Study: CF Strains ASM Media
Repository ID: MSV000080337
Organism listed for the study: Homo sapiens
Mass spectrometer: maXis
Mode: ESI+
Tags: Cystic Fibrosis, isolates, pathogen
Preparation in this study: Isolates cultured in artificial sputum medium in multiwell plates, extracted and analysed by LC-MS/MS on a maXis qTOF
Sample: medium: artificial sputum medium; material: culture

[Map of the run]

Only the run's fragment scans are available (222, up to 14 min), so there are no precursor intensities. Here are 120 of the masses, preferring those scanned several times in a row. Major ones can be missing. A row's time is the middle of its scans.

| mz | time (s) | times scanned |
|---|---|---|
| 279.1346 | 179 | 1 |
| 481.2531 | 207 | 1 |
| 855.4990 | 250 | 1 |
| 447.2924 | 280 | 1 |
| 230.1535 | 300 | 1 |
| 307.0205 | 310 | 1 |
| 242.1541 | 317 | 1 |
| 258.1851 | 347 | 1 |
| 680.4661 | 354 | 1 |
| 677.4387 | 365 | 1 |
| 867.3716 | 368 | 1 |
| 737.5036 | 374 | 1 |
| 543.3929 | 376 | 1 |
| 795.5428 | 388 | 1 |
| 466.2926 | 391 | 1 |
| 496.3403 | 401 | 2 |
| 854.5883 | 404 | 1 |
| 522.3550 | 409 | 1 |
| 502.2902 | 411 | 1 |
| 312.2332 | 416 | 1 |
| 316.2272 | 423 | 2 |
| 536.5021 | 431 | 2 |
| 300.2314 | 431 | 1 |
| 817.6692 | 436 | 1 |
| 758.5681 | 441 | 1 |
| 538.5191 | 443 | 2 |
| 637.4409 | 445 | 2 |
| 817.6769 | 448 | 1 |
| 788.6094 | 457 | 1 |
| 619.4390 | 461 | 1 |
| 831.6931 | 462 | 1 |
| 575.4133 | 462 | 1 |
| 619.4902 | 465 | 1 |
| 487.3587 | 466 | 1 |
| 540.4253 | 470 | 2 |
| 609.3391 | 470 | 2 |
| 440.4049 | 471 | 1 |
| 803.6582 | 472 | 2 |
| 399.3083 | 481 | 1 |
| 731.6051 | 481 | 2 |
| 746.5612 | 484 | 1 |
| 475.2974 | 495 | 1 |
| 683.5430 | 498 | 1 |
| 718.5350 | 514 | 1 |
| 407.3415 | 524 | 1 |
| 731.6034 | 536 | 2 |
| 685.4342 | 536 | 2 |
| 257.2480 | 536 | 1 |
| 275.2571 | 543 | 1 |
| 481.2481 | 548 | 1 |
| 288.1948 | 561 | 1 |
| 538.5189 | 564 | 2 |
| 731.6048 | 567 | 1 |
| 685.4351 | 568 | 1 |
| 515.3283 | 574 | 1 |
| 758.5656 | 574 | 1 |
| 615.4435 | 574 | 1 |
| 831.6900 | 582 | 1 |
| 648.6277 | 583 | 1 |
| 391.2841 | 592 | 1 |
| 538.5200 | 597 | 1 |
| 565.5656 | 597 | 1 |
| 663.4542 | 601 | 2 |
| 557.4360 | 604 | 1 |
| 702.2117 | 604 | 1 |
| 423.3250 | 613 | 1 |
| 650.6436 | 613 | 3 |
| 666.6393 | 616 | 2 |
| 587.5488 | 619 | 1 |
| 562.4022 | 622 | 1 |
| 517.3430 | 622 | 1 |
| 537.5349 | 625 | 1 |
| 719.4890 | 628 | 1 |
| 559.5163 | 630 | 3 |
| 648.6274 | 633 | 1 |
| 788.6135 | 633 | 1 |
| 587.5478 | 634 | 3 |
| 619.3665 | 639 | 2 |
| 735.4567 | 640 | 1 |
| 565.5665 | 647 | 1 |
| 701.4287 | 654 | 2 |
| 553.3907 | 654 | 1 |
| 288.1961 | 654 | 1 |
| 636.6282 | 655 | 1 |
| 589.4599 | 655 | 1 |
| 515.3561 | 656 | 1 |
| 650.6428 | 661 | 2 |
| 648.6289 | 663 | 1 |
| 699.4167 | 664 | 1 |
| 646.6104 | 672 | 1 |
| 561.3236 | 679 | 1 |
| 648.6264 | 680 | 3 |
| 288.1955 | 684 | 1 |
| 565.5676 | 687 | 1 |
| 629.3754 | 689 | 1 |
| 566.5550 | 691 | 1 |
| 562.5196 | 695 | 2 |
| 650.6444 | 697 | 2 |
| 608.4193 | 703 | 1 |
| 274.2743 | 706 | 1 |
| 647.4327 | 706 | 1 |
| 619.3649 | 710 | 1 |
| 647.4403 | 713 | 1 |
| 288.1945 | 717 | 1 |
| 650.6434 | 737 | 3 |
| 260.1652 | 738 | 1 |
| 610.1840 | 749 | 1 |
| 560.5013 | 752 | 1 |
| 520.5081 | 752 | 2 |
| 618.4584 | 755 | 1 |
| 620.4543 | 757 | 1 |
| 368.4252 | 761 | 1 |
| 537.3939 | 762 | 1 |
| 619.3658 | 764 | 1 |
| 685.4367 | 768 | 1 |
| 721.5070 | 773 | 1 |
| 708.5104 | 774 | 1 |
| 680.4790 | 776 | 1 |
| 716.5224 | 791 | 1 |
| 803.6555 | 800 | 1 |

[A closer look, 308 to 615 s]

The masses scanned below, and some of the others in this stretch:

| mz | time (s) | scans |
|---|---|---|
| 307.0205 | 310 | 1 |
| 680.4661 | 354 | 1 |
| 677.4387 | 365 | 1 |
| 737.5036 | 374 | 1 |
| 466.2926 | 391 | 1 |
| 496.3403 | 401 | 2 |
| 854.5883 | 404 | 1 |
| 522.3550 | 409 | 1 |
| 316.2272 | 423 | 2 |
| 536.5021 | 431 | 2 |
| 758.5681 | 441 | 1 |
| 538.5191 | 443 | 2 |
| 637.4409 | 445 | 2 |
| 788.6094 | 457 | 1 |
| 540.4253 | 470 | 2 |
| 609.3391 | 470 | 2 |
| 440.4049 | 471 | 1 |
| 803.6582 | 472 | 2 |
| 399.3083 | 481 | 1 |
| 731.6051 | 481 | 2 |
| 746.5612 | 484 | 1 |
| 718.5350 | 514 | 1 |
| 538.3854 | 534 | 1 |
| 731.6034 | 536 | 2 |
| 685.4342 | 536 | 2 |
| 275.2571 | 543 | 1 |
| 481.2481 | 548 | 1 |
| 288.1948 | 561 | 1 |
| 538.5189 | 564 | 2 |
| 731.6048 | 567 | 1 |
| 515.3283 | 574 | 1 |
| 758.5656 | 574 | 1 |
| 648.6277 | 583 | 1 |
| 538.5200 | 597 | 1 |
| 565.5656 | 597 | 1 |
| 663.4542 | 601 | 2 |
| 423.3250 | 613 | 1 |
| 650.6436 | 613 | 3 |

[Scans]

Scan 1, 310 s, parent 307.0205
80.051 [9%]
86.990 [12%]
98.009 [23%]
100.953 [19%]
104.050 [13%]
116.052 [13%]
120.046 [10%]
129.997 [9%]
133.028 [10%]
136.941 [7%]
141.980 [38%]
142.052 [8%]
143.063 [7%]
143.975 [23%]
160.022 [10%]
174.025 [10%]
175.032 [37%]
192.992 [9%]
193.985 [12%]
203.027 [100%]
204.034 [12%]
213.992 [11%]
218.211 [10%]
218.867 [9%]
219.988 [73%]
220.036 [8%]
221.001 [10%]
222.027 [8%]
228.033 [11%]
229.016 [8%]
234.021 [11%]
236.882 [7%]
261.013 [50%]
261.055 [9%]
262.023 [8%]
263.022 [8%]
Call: C13H11N2O3S2+; most likely C13H10N2O3S2 as [M+H]+. No structure assigned.
Possible structures for C13H10N2O3S2 [M+H]+ (probability):
O=C(O)C1CSC(c2csc(-c3ccccc3O)n2)=N1: 38%
O=C(O)C1CSC(C=Cc2nc3ccc(O)cc3s2)=N1: 5%
none of these: 57%
Annotated peaks:
m/z 86.990 C3H3OS+
m/z 100.953 C3HS2+
m/z 104.050 C7H6N+
m/z 120.046 C7H6NO+
m/z 129.997 C4H4NO2S+
m/z 133.028 C8H5O2+
m/z 143.975 C4H2NO3S+
m/z 160.022 C9H6NS+
m/z 175.032 C9H7N2S+
m/z 203.027 C10H7N2OS+
m/z 219.988 C10H6NOS2+
m/z 221.001 C9H5N2O3S+
m/z 234.021 C11H8NO3S+
m/z 261.013 C12H9N2OS2+

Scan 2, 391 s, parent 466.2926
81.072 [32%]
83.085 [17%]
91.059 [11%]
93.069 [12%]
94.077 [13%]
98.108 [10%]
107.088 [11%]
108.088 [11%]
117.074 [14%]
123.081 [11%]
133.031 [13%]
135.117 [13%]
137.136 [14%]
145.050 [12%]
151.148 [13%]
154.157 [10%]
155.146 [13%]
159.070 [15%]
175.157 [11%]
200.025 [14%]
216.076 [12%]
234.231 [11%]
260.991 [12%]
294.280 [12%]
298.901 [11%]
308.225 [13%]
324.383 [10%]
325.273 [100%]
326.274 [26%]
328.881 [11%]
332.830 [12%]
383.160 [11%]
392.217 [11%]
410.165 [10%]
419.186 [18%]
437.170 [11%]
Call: lysophosphatidylethanolamine; LPE 17:1; C22H44NO7P; [M+H]+.
Annotated peaks:
m/z 83.085 C6H11+
m/z 93.069 C7H9+
m/z 123.081 C8H11O+
m/z 135.117 C10H15+
m/z 145.050 C6H9O4+
m/z 151.148 C11H19+
m/z 294.280 C19H36NO+
m/z 325.273 C20H37O3+
m/z 392.217 C18H35NO6P+

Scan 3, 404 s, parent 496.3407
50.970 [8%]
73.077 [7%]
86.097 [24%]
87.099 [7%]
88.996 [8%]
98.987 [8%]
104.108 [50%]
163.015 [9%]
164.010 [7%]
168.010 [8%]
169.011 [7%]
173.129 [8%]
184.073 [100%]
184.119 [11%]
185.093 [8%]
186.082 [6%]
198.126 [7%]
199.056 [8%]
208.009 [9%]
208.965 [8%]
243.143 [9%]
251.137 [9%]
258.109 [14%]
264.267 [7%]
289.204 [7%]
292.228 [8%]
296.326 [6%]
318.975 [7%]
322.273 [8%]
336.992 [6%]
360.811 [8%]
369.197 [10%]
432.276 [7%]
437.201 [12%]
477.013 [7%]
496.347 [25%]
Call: [M+H]+ of LPC 16:0, C24H50NO7P (rule-based lipid annotation).
Annotated peaks:
m/z 86.097 C5H12N+
m/z 104.108 C5H14NO+
m/z 163.015 C5H8O4P+
m/z 164.010 C4H7NO4P+
m/z 184.073 C5H15NO4P+
m/z 185.093 C6H18O4P+
m/z 258.109 C8H21NO6P+
m/z 264.267 C18H34N+

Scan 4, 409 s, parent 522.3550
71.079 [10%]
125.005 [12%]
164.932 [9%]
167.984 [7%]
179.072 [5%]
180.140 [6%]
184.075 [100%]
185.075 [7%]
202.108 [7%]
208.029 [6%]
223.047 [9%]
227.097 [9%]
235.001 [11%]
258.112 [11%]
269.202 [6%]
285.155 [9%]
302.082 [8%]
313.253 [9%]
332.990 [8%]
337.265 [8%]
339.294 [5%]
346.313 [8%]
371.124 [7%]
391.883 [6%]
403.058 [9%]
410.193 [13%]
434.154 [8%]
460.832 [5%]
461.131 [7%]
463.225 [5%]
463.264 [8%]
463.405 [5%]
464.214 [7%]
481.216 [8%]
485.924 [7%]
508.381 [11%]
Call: Ion formula C26H53NO7P+; adduct and structure open.
Annotated peaks:
m/z 202.108 C9H16NO4+
m/z 346.313 C23H40NO+

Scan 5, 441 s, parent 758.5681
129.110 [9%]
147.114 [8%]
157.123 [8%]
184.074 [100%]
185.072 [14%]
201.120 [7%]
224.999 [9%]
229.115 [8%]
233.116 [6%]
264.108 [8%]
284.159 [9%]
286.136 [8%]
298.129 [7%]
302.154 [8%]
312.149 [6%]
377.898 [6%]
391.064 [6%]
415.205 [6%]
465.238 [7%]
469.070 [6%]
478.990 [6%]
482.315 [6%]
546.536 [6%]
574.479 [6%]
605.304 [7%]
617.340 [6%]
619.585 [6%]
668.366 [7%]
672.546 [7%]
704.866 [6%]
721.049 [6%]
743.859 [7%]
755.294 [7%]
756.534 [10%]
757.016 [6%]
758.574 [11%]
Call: Level 3: PC 34:2 | C42H80NO8P | [M+H]+.
Annotated peaks:
m/z 157.123 C9H17O2+
m/z 233.116 C14H17O3+
m/z 302.154 C21H20NO+
m/z 758.574 precursor

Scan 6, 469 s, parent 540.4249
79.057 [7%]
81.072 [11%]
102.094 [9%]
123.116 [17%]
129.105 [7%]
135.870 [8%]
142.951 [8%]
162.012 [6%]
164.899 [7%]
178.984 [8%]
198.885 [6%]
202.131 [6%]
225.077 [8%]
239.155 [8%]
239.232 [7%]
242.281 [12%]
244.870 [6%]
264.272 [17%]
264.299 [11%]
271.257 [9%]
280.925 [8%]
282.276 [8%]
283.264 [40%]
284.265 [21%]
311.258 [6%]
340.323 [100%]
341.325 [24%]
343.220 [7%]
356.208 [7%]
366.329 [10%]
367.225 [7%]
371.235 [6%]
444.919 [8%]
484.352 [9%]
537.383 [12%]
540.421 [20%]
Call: Ion formula C31H58NO6+; adduct and structure open.
Annotated peaks:
m/z 123.116 C9H15+
m/z 225.077 C11H13O5+
m/z 283.264 C18H35O2+
m/z 311.258 C19H35O3+
m/z 340.323 C21H42NO2+
m/z 356.208 C18H30NO6+
m/z 540.421 precursor

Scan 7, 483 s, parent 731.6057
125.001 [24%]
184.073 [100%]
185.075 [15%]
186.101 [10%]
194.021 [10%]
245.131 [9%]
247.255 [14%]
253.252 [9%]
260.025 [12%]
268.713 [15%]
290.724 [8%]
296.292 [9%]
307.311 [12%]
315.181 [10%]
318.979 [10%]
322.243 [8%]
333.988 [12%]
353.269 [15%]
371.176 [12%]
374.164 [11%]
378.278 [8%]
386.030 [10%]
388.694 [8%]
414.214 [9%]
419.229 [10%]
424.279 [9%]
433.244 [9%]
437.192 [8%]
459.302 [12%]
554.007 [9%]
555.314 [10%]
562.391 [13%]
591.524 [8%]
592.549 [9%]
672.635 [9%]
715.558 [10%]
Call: sphingomyelin; SM 36:1;O2; C41H83N2O6P; [M+H]+.
Annotated peaks:
m/z 125.001 C2H6O4P+
m/z 184.073 C5H15NO4P+
m/z 194.021 C5H9NO5P+
m/z 253.252 C17H33O+
m/z 307.311 C20H39N2+
m/z 424.279 C20H43NO6P+

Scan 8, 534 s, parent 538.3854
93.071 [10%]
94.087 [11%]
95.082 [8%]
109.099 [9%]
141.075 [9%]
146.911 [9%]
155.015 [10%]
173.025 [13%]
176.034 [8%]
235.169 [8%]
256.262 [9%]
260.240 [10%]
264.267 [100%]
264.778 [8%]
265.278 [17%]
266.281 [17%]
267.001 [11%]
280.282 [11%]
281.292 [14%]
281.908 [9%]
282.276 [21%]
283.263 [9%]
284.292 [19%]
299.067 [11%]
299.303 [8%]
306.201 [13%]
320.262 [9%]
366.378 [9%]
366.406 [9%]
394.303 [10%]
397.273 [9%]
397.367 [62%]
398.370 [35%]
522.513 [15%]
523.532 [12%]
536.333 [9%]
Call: Lipid: LPE 22:0 (C27H56NO7P, [M+H]+).
Annotated peaks:
m/z 235.169 C15H23O2+
m/z 256.262 C16H34NO+
m/z 264.267 C18H34N+
m/z 283.263 C18H35O2+
m/z 397.273 C19H42O6P+
m/z 397.367 C25H49O3+

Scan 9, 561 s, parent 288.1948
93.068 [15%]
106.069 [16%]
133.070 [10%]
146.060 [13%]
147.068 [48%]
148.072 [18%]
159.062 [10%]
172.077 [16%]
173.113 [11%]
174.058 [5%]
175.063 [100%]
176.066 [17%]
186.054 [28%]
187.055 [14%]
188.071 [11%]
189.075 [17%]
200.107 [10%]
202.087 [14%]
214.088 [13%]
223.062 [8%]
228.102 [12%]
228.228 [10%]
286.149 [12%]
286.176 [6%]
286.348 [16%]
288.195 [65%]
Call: Ion formula C18H26NO2+; adduct and structure open.
Annotated peaks:
m/z 146.060 C9H8NO+
m/z 172.077 C11H10NO+
m/z 188.071 C11H10NO2+
m/z 200.107 C13H14NO+
m/z 202.087 C12H12NO2+
m/z 288.195 precursor

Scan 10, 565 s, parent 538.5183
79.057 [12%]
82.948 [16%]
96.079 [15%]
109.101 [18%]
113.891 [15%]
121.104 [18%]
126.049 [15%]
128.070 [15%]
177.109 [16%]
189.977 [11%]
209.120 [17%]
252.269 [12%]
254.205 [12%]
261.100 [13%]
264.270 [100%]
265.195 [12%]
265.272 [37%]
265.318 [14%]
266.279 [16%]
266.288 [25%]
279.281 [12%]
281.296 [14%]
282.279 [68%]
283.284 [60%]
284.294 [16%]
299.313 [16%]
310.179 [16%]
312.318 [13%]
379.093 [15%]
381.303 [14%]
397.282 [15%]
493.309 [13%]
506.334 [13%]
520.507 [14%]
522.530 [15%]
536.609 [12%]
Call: Lipid: Cer 18:1;O2/16:0 (C34H67NO3, [M+H]+).
Annotated peaks:
m/z 109.101 C8H13+
m/z 128.070 C6H10NO2+
m/z 252.269 C17H34N+
m/z 264.270 C18H34N+
m/z 282.279 C18H36NO+
m/z 284.294 C18H38NO+
m/z 520.507 C34H66NO2+

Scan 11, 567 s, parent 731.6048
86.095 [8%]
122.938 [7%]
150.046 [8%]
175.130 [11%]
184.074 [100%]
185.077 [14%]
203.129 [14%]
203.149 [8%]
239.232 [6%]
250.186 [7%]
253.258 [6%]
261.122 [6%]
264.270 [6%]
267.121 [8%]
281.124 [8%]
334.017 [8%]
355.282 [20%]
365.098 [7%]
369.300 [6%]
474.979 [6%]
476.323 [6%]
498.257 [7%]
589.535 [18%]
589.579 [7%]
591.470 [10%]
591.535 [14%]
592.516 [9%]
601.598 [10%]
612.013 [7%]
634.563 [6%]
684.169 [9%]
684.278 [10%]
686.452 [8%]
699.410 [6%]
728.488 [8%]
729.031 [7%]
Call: sphingomyelin; SM 36:1;O2; C41H83N2O6P; [M+H]+.
Annotated peaks:
m/z 184.074 C5H15NO4P+
m/z 264.270 C18H34N+
m/z 281.124 C10H22N2O5P+
m/z 589.535 C35H74O4P+
m/z 591.470 C33H68O6P+

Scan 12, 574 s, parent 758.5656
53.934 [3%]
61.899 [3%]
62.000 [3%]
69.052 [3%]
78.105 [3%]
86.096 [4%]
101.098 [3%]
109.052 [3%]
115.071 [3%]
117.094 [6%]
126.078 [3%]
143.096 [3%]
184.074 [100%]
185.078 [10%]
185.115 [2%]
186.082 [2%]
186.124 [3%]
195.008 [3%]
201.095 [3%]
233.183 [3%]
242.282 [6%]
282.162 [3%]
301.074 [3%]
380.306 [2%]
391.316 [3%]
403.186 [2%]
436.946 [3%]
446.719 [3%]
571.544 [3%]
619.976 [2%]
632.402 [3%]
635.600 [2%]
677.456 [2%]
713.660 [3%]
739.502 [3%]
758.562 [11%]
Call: Level 3: PC 34:2 | C42H80NO8P | [M+H]+.
Annotated peaks:
m/z 242.282 C16H36N+
m/z 758.562 precursor

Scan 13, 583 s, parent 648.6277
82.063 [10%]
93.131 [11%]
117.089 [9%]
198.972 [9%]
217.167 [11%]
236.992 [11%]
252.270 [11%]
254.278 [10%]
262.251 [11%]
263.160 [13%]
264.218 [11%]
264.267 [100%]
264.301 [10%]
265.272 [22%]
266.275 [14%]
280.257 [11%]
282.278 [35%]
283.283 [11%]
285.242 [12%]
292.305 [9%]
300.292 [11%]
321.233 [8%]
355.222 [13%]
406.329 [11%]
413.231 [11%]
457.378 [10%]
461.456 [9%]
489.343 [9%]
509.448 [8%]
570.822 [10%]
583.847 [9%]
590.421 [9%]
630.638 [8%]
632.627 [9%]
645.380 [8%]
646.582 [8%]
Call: Cer 18:1;O2/24:1, C42H81NO3, [M+H]+; ceramide by its class-specific fragments.
Annotated peaks:
m/z 252.270 C17H34N+
m/z 262.251 C18H32N+
m/z 264.267 C18H34N+
m/z 282.278 C18H36NO+
m/z 285.242 C17H33O3+
m/z 300.292 C18H38NO2+

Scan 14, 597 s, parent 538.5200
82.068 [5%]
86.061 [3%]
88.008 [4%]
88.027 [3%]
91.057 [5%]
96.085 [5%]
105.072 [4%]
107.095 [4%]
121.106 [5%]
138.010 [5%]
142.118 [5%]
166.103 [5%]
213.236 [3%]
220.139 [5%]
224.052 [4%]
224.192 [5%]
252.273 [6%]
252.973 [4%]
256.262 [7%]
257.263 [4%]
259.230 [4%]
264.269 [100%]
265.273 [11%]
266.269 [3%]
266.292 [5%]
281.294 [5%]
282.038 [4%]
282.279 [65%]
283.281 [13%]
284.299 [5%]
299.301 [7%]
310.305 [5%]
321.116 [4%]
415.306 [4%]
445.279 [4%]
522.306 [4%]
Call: The fragments point to ceramide: Cer 18:1;O2/16:0, C34H67NO3, [M+H]+. Double-bond positions are not determined.
Annotated peaks:
m/z 256.262 C16H34NO+
m/z 264.269 C18H34N+
m/z 282.279 C18H36NO+

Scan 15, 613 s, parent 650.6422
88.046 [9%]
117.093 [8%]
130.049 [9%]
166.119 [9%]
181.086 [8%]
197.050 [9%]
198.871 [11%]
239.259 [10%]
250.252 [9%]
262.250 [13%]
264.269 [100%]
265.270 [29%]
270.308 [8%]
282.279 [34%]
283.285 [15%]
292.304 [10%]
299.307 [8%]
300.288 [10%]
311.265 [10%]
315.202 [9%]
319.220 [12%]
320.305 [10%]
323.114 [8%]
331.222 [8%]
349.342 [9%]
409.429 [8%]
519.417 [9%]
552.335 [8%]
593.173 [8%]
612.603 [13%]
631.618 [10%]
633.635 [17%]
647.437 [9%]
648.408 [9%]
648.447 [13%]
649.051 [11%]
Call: [M+H]+ of Cer 18:1;O2/24:0, C42H83NO3 (rule-based lipid annotation).
Annotated peaks:
m/z 130.049 C5H8NO3+
m/z 250.252 C17H32N+
m/z 264.269 C18H34N+
m/z 282.279 C18H36NO+
m/z 300.288 C18H38NO2+

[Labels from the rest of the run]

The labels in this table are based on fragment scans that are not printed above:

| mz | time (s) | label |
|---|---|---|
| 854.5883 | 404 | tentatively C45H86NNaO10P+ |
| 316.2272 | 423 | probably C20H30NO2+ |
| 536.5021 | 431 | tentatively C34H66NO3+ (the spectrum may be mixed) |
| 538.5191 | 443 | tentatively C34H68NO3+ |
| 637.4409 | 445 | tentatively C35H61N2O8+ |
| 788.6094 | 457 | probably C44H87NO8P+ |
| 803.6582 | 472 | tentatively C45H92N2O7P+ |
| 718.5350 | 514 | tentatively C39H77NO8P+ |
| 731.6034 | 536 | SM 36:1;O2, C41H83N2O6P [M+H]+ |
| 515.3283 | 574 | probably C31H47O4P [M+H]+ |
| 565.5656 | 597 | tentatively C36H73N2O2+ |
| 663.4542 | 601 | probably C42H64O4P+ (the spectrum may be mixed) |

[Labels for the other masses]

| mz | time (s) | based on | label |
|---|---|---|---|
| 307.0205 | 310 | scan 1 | probably C13H10N2O3S2 [M+H]+ |
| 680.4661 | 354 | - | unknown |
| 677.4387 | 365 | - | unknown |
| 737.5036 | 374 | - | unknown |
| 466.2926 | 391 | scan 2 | LPE 17:1, C22H44NO7P [M+H]+ |
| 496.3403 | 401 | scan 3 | LPC 16:0, C24H50NO7P [M+H]+ |
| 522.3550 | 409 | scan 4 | C26H53NO7P+ |
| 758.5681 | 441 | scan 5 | PC 34:2, C42H80NO8P [M+H]+ |
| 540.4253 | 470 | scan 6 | C31H58NO6+ |
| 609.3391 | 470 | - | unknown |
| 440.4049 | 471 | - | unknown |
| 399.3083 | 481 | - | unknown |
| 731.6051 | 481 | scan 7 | SM 36:1;O2, C41H83N2O6P [M+H]+ |
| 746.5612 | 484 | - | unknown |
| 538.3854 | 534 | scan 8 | LPE 22:0, C27H56NO7P [M+H]+ |
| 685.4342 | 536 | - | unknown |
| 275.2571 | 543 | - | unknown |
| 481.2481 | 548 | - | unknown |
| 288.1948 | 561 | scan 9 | C18H26NO2+ |
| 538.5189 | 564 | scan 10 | Cer 18:1;O2/16:0, C34H67NO3 [M+H]+ |
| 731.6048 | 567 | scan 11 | SM 36:1;O2, C41H83N2O6P [M+H]+ |
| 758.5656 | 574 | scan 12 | PC 34:2, C42H80NO8P [M+H]+ |
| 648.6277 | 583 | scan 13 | Cer 18:1;O2/24:1, C42H81NO3 [M+H]+ |
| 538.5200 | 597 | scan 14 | Cer 18:1;O2/16:0, C34H67NO3 [M+H]+ |
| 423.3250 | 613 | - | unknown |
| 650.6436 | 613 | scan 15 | Cer 18:1;O2/24:0, C42H83NO3 [M+H]+ |